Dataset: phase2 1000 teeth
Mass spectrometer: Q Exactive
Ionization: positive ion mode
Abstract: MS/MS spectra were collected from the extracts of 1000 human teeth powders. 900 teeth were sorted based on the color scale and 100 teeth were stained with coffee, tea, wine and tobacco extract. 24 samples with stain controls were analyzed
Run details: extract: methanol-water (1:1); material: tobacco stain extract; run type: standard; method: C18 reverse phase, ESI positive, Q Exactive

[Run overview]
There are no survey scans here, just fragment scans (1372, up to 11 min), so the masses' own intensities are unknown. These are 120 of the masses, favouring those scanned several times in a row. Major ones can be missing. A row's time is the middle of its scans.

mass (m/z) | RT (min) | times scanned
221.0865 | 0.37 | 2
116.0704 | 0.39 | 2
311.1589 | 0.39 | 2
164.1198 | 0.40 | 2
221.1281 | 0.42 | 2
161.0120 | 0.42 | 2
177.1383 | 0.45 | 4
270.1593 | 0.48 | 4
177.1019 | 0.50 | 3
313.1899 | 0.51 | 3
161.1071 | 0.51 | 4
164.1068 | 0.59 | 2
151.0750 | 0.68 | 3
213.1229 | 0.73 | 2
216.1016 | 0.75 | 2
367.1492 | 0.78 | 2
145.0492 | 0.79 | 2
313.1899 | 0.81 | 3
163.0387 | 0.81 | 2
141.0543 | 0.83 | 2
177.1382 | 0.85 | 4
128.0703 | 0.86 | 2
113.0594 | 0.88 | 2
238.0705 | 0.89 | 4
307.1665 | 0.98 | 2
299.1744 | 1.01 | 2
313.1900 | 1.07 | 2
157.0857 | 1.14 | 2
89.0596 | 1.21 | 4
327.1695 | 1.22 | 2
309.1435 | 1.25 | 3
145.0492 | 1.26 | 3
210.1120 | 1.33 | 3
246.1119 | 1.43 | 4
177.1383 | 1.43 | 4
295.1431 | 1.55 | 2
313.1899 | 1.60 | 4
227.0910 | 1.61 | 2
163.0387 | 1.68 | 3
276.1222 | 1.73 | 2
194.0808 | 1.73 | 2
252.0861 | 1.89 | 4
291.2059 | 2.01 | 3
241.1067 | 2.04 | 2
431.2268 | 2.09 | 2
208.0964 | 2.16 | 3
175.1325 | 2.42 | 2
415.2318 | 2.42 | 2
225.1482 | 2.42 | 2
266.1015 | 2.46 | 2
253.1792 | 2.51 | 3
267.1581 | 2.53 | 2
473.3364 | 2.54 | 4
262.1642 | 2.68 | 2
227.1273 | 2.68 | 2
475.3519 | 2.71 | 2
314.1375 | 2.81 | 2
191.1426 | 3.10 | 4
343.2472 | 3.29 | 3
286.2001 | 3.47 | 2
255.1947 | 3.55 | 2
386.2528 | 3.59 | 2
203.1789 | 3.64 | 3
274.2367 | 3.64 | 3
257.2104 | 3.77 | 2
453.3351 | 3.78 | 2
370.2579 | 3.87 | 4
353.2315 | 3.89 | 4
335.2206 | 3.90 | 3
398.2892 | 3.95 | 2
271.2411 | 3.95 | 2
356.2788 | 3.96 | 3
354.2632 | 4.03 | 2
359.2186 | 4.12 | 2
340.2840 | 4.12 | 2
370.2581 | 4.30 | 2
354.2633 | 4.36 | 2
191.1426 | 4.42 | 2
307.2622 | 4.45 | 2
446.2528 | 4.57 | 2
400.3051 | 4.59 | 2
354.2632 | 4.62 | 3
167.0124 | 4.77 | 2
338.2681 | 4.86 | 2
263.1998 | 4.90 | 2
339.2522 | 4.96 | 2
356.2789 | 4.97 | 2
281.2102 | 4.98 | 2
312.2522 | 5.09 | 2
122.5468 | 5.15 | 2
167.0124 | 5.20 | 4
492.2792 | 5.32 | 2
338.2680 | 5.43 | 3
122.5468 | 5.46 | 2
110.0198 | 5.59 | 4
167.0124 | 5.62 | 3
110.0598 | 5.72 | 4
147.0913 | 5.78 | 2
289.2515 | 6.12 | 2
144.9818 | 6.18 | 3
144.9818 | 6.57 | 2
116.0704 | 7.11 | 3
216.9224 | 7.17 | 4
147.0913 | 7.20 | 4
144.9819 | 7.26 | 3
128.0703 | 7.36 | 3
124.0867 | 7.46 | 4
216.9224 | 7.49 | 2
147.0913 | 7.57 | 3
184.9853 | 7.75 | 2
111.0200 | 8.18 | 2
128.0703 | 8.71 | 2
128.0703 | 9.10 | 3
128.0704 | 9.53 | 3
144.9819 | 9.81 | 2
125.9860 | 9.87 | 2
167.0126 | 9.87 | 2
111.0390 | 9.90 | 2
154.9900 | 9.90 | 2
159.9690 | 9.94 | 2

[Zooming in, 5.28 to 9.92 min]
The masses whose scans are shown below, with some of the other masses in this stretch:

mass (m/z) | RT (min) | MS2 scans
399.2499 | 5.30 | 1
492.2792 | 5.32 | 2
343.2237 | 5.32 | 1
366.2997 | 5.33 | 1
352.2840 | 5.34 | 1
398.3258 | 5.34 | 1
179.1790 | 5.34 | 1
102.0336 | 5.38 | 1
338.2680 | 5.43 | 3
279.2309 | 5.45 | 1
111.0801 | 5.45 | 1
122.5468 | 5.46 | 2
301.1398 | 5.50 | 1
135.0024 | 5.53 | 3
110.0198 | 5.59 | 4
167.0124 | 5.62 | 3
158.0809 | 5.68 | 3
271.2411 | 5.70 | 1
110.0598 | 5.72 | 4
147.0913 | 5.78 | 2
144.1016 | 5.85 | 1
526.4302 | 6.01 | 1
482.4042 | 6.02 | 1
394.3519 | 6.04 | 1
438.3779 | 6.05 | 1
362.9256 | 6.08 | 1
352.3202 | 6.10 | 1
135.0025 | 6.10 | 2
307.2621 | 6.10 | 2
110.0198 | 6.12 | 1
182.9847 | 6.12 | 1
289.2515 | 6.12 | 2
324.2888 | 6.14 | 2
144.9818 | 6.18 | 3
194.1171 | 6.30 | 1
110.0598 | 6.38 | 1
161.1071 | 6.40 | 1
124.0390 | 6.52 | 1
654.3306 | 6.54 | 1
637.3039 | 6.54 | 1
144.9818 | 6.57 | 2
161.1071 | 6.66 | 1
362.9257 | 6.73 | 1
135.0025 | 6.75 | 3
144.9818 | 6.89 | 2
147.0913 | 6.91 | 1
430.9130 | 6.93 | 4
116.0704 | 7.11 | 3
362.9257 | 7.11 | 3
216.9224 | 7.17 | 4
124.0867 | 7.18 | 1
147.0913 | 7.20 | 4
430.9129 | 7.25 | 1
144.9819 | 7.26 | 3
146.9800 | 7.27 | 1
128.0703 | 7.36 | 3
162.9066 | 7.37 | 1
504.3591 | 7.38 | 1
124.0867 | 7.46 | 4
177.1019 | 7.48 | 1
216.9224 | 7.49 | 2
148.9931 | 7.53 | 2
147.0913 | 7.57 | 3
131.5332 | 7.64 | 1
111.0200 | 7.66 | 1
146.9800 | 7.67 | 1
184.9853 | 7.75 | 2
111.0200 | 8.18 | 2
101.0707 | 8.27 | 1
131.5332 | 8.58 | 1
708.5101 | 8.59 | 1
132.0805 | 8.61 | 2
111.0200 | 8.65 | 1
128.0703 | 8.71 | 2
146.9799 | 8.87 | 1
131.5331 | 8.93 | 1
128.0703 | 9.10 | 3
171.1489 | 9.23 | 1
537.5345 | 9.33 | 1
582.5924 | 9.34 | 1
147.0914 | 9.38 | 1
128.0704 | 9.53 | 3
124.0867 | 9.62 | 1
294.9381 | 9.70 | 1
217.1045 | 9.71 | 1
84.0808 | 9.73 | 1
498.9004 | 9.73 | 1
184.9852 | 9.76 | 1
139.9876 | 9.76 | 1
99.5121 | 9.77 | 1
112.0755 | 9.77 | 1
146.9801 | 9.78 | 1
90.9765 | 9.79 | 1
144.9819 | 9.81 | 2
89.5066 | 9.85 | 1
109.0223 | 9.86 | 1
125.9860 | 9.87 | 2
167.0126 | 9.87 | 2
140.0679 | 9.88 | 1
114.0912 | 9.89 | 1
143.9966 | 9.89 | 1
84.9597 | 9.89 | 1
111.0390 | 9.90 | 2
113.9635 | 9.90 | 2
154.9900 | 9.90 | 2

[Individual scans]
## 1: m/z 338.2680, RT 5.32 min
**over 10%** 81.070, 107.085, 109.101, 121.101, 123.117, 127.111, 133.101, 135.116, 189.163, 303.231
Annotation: Ion C20H36NO3+, likely [M+NH4]+ of C20H32O3; structure open.
Peaks:
  81.070 C6H9+
  107.085 C8H11+
  109.101 C8H13+
  121.101 C9H13+
  123.117 C9H15+
  127.111 C8H15O+
  133.101 C10H13+
  135.116 C10H15+
  189.163 C14H21+
  303.231 C20H31O2+ loss of H2O + NH3

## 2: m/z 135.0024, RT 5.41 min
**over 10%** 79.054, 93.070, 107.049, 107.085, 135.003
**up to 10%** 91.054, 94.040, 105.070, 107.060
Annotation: No annotation.

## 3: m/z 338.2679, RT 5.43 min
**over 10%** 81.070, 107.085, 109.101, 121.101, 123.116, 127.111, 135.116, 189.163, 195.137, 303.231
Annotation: The ion is C20H36NO3+.
Peaks:
  81.070 C6H9+
  107.085 C8H11+
  109.101 C8H13+
  121.101 C9H13+
  123.116 C9H15+
  127.111 C8H15O+
  135.116 C10H15+
  189.163 C14H21+
  195.137 C12H19O2+
  303.231 C20H31O2+ loss of H2O + NH3

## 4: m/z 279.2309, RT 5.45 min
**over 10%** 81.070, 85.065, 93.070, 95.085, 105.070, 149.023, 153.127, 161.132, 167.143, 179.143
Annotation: The ion is C18H31O2+.
Peaks:
  81.070 C6H9+
  85.065 C5H9O+
  93.070 C7H9+
  95.085 C7H11+
  105.070 C8H9+
  153.127 C10H17O+
  161.132 C12H17+
  167.143 C11H19O+
  179.143 C12H19O+

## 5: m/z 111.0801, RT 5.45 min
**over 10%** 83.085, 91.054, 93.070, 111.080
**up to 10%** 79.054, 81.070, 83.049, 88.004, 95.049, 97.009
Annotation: Ion C7H11O+, likely [M+H]+ of C7H10O; structure open.
Chance of each structure for C7H10O [M+H]+:
  3-methyl-2-cyclohexen-1-one, CC1=CC(=O)CCC1 (29%)
  Norcamphor, O=C1CC2CCC1C2 (7%)
  1-(cyclopenten-1-yl)ethanone, CC(=O)C1=CCCC1 (3%)
  none of these (61%)
Peaks:
  79.054 C6H7+ loss of CH4O
  81.070 C6H9+ loss of CH2O
  83.049 C5H7O+ loss of C2H4
  83.085 C6H11+ loss of CO
  93.070 C7H9+ loss of H2O
  95.049 C6H7O+ loss of CH4
  111.080 C7H11O+ precursor

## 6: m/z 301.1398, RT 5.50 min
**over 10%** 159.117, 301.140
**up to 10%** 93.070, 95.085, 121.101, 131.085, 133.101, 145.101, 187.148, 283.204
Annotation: Best ion formula, uncertain: C16H22NaO4+.
Peaks:
  93.070 C7H9+
  95.085 C7H11+
  121.101 C9H13+
  131.085 C10H11+
  133.101 C10H13+
  145.101 C11H13+
  159.117 C12H15+
  187.148 C14H19+
  301.140 C16H22NaO4+ precursor

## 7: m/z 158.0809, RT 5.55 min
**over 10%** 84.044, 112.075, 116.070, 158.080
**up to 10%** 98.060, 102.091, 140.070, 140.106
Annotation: Ion C7H12NO3+, likely [M+H]+ of C7H11NO3; structure open.
Chance of each structure for C7H11NO3 [M+H]+:
  N-acetylproline, CC(=O)N1CCCC1C(=O)O (17%)
  none of these (83%)
Peaks:
  84.044 C4H6NO+ loss of C3H6O2
  98.060 C5H8NO+ loss of C2H4O2
  102.091 C5H12NO+ loss of C2O2
  112.075 C6H10NO+ loss of CH2O2
  116.070 C5H10NO2+ loss of C2H2O
  140.070 C7H10NO2+ loss of H2O
  158.080 C7H12NO3+ precursor

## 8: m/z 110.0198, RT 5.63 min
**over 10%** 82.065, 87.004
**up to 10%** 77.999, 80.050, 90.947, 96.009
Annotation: Likely inorganic or metal-containing ion. A better scan would help confirm this.

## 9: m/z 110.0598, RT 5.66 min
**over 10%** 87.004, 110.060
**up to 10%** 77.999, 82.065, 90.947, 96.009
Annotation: Best ion formula, uncertain: C6H8NO+.

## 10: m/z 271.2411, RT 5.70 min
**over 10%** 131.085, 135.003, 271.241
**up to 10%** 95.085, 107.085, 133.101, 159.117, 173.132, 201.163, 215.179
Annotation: Best ion formula, uncertain: C20H31+. Some main peaks are unassigned, so the spectrum may be mixed.

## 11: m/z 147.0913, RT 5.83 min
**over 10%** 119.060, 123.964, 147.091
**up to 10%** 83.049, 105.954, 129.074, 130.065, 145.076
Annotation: Best ion formula, uncertain: C9H11N2+.

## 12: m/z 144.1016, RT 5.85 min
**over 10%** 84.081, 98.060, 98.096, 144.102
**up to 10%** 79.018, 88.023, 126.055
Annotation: The ion is C7H14NO2+.
Peaks:
  79.018 C5H3O+
  84.081 C5H10N+ loss of C2H4O2
  98.060 C5H8NO+ loss of C2H6O
  98.096 C6H12N+ loss of CH2O2
  144.102 C7H14NO2+ precursor

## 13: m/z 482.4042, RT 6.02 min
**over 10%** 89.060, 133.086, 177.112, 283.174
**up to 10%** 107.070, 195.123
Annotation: Ion C25H56NO7+, likely [M+NH4]+ of C25H52O7; structure open.
Chance of each structure for C25H52O7 [M+NH4]+:
  CCCCCCCCCCCCCOCCOCCOCCOCCOCCOCCO (27%)
  CCCCCCCCCCCC(C)OCCOCCOCCOCCOCCOCCO (in silico) (8%)
  none of these (65%)
Peaks:
  283.174 C12H27O7+

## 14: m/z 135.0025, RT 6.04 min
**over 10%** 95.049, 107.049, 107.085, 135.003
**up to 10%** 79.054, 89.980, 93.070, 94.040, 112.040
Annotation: No confident match or formula.

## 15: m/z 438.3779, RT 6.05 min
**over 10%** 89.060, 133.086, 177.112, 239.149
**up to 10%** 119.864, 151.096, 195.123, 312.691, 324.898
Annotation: Ion C23H52NO6+, likely [M+NH4]+ of C23H48O6; structure open.
Chance of each structure for C23H48O6 [M+NH4]+:
  2-[2-[2-[2-(2-tridecoxyethoxy)ethoxy]ethoxy]ethoxy]ethanol, CCCCCCCCCCCCCOCCOCCOCCOCCOCCO (13%)
  CCCCCCCCCCCC(C)OCCOCCOCCOCCOCCO (in silico) (8%)
  CCCCCCCC(CCCCC)OCCOCCOCCOCCOCCO (3%)
  none of these (76%)
Peaks:
  151.096 C6H15O4+
  239.149 C10H23O6+

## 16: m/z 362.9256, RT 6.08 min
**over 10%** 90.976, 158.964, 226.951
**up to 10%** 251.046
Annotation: Likely salt cluster ion.

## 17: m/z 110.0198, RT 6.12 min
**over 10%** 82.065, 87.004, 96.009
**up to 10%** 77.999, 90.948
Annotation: Likely inorganic or metal-containing ion. A better scan would help confirm this.

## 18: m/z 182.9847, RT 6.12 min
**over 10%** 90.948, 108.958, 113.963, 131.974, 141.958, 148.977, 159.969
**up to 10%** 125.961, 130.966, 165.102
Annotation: Probably not a sample metabolite as such: iron adduct ion, FeC5H7N2O2+.

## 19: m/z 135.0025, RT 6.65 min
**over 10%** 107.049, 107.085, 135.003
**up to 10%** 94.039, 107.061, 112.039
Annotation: No annotation.

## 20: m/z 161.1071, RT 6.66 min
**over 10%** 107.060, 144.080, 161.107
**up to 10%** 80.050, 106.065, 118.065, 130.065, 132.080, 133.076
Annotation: Likely Anatabine, C1=CCC(c2cccnc2)NC1 or a close isomer (C10H12N2, [M+H]+).
Chance of each structure for C10H12N2 [M+H]+:
  Anatabine, C1=CCC(c2cccnc2)NC1 (44%)
  none of these (56%)
Peaks:
  80.050 C5H6N+ loss of C5H7N
  106.065 C7H8N+ loss of C3H5N
  107.060 C6H7N2+ loss of C4H6
  132.080 C9H10N+ loss of CH3N
  144.080 C10H10N+ loss of NH3
  161.107 C10H13N2+ precursor

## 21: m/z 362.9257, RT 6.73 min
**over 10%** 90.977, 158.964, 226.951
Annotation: Likely salt cluster ion.

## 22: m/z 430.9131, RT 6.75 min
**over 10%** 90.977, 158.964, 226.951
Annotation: Likely salt cluster ion.

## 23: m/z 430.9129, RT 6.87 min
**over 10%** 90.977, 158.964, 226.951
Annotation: Likely salt cluster ion.

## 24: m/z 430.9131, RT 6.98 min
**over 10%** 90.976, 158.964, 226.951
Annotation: Likely salt cluster ion.

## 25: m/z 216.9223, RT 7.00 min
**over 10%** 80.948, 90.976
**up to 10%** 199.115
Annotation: Likely inorganic or metal-containing ion.

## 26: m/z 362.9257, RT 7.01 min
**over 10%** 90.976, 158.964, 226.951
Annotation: Likely salt cluster ion.

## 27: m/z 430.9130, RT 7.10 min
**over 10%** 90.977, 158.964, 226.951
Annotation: Likely salt cluster ion.

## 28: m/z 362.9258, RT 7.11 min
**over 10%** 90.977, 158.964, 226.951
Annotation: Likely salt cluster ion.

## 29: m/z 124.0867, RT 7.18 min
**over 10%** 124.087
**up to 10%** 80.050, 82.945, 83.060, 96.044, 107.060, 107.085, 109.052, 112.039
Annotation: The ion is C6H10N3+. A better scan would help confirm this.

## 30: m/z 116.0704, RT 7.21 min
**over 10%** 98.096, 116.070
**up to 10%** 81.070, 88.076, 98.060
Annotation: Best ion formula, uncertain: C5H10NO2+.

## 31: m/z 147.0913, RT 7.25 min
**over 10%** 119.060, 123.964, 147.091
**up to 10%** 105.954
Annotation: Best ion formula, uncertain: C9H11N2+. Some main peaks are unassigned, so the spectrum may be mixed.

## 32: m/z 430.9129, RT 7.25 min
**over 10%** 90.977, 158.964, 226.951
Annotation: Likely salt cluster ion.

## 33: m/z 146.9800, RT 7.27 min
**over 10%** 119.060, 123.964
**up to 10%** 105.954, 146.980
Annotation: Likely inorganic or metal-containing ion.

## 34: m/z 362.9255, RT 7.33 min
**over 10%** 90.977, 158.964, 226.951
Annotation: Likely salt cluster ion.

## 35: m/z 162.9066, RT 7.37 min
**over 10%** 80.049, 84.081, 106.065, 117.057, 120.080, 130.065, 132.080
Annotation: No confident match or formula.

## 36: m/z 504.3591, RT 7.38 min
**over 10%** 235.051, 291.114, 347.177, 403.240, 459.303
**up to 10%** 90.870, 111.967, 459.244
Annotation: Best ion formula, uncertain: C30H51NO3P+. This ion alone may not settle the call.
Peaks:
  235.051 C12H12O3P+
  291.114 C16H20O3P+
  347.177 C20H28O3P+
  403.240 C24H36O3P+
  459.303 C28H44O3P+ loss of C2H7N

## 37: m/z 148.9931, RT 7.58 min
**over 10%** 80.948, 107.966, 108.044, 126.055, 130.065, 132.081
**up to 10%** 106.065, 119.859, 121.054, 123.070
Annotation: Likely inorganic or metal-containing ion. A better scan would help confirm this.

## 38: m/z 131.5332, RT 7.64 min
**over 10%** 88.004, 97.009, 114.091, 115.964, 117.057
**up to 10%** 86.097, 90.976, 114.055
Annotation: No annotation.

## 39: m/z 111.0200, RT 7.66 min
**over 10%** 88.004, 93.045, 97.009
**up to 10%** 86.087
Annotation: Best ion formula, uncertain: C2H8O3P+. A better scan would help confirm this.

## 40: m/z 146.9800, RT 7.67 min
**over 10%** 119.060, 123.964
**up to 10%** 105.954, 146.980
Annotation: Probably not a sample metabolite as such: magnesium adduct ion, MgC2H4N2O2Cl+.

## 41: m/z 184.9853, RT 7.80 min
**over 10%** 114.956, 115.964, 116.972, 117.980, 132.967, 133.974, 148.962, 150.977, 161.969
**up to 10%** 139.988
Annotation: Likely inorganic or metal-containing ion.

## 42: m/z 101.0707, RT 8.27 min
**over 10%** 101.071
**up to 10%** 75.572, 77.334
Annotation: Best ion formula, uncertain: C4H9N2O+. A better scan would help confirm this.

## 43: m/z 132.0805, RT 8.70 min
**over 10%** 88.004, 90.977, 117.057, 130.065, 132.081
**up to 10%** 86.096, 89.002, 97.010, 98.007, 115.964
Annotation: The ion is C9H10N+.

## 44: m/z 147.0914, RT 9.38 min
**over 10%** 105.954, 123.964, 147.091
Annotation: Likely inorganic or metal-containing ion.

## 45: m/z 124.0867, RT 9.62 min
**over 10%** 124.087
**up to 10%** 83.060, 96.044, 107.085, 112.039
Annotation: The ion is C6H10N3+.

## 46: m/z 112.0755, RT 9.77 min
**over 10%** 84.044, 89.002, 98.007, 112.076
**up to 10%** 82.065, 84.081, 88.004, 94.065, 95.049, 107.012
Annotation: Best ion formula, uncertain: C6H10NO+.

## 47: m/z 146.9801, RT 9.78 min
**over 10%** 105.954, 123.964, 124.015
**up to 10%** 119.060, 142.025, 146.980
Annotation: Likely inorganic or metal-containing ion. A better scan would help confirm this.

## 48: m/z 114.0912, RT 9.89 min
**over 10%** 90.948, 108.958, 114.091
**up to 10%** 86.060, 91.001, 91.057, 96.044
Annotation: The ion is C6H12NO+.

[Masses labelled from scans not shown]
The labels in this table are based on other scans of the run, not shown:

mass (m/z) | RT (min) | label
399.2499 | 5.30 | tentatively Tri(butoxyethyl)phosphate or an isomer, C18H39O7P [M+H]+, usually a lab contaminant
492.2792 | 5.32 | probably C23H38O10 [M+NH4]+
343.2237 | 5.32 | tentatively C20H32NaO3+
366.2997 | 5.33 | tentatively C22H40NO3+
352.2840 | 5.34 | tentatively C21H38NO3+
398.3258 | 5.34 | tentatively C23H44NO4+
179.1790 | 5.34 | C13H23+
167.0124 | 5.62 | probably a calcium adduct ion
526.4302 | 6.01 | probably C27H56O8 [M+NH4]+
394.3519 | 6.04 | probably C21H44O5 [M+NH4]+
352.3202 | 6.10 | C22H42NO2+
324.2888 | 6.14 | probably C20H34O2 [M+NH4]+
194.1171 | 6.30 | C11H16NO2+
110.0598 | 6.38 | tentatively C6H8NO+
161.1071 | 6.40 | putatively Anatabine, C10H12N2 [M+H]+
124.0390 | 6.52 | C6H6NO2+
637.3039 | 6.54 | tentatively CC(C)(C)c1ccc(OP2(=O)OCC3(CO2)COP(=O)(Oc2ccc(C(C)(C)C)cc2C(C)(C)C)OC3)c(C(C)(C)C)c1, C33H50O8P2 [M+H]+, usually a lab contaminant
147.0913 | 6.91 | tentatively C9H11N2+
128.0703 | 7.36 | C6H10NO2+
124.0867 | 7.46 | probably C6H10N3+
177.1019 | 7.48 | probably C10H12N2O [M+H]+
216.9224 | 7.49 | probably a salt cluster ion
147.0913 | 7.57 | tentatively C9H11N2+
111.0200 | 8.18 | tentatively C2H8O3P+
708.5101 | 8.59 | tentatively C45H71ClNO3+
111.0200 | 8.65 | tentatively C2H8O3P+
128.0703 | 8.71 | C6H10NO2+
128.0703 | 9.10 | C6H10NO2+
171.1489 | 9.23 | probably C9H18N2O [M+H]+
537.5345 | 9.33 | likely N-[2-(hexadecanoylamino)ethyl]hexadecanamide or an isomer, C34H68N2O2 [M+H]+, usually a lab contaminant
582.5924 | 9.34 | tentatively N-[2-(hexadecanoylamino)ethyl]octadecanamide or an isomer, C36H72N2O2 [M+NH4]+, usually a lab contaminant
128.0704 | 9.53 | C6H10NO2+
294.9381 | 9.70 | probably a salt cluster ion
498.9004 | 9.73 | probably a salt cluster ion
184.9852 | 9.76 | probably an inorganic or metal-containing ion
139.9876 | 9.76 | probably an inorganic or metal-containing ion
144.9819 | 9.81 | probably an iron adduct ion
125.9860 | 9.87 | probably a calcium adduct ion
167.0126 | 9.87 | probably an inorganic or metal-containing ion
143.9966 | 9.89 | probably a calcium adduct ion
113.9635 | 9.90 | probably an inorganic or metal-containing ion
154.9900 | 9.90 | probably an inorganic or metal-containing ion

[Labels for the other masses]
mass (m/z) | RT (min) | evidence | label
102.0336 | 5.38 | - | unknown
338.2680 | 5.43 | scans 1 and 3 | probably C20H32O3 [M+NH4]+
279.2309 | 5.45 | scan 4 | C18H31O2+
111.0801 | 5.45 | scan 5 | probably C7H10O [M+H]+
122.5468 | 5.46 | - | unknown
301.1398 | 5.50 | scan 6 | tentatively C16H22NaO4+
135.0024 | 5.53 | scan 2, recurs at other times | unknown (perhaps background, or a peak's tail)
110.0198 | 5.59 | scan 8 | probably an inorganic or metal-containing ion
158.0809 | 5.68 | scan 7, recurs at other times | probably C7H11NO3 [M+H]+ (perhaps background, or a peak's tail)
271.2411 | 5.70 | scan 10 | tentatively C20H31+ (the spectrum may be mixed)
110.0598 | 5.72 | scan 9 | tentatively C6H8NO+
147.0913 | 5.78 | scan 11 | tentatively C9H11N2+
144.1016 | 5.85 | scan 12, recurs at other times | C7H14NO2+ (perhaps background, or a peak's tail)
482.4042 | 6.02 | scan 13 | probably C25H52O7 [M+NH4]+
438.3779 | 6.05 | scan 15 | probably C23H48O6 [M+NH4]+
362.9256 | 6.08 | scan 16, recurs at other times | probably a salt cluster ion (perhaps background, or a peak's tail)
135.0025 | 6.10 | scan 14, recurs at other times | unknown (perhaps background, or a peak's tail)
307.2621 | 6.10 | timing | probably [M+H]+ of the molecule that gives 324.2888 (C20H34O2)
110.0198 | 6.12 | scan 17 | probably an inorganic or metal-containing ion
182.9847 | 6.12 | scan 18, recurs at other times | probably an iron adduct ion (perhaps background, or a peak's tail)
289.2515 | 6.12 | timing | probably [M+H-H2O]+ of the molecule that gives 324.2888 (C20H34O2)
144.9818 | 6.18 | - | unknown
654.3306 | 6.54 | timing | probably [M+NH4]+ of the molecule that gives 637.3039 (C33H50O8P2), usually a lab contaminant
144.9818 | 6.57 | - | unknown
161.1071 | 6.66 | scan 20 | likely Anatabine or an isomer, C10H12N2 [M+H]+
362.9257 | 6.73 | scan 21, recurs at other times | probably a salt cluster ion (perhaps background, or a peak's tail)
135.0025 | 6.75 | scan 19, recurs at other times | unknown (perhaps background, or a peak's tail)
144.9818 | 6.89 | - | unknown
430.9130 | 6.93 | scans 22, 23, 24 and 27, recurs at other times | probably a salt cluster ion (perhaps background, or a peak's tail)
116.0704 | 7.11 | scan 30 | tentatively C5H10NO2+
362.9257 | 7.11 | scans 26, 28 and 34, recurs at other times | probably a salt cluster ion (perhaps background, or a peak's tail)
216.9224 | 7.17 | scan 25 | probably an inorganic or metal-containing ion
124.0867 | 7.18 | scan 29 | probably C6H10N3+
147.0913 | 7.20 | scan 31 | tentatively C9H11N2+ (the spectrum may be mixed)
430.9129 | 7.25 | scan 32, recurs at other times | probably a salt cluster ion (perhaps background, or a peak's tail)
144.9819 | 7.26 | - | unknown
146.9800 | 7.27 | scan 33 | probably an inorganic or metal-containing ion
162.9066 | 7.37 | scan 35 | unknown
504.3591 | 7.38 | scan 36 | tentatively C30H51NO3P+
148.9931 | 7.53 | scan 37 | probably an inorganic or metal-containing ion
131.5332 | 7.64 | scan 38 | unknown
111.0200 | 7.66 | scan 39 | tentatively C2H8O3P+
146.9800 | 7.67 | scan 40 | probably a magnesium adduct ion
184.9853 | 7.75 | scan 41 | probably an inorganic or metal-containing ion
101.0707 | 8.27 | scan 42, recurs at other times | tentatively C4H9N2O+ (perhaps background, or a peak's tail)
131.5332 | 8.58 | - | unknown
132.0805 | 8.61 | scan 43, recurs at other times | probably C9H10N+ (perhaps background, or a peak's tail)
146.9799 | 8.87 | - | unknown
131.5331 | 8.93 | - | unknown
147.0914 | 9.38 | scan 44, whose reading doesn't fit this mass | unknown
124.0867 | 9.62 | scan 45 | probably C6H10N3+
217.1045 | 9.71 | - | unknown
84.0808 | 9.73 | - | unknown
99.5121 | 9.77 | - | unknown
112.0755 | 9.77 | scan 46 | tentatively C6H10NO+
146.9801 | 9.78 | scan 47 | probably an inorganic or metal-containing ion
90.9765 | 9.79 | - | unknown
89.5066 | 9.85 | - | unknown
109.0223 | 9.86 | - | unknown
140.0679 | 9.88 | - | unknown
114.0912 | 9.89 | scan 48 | probably C6H12NO+
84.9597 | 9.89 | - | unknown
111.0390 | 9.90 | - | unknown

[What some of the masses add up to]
- At 6.14 min, 3 masses probably come from one molecule, C20H34O2: 324.2888 [M+NH4]+, 307.2621 [M+H]+ and 289.2515 [M+H-H2O]+.
- At 6.54 min, 2 masses probably come from one molecule, tentatively CC(C)(C)c1ccc(OP2(=O)OCC3(CO2)COP(=O)(Oc2ccc(C(C)(C)C)cc2C(C)(C)C)OC3)c(C(C)(C)C)c1 (C33H50O8P2), usually a lab contaminant: 637.3039 [M+H]+ and 654.3306 [M+NH4]+.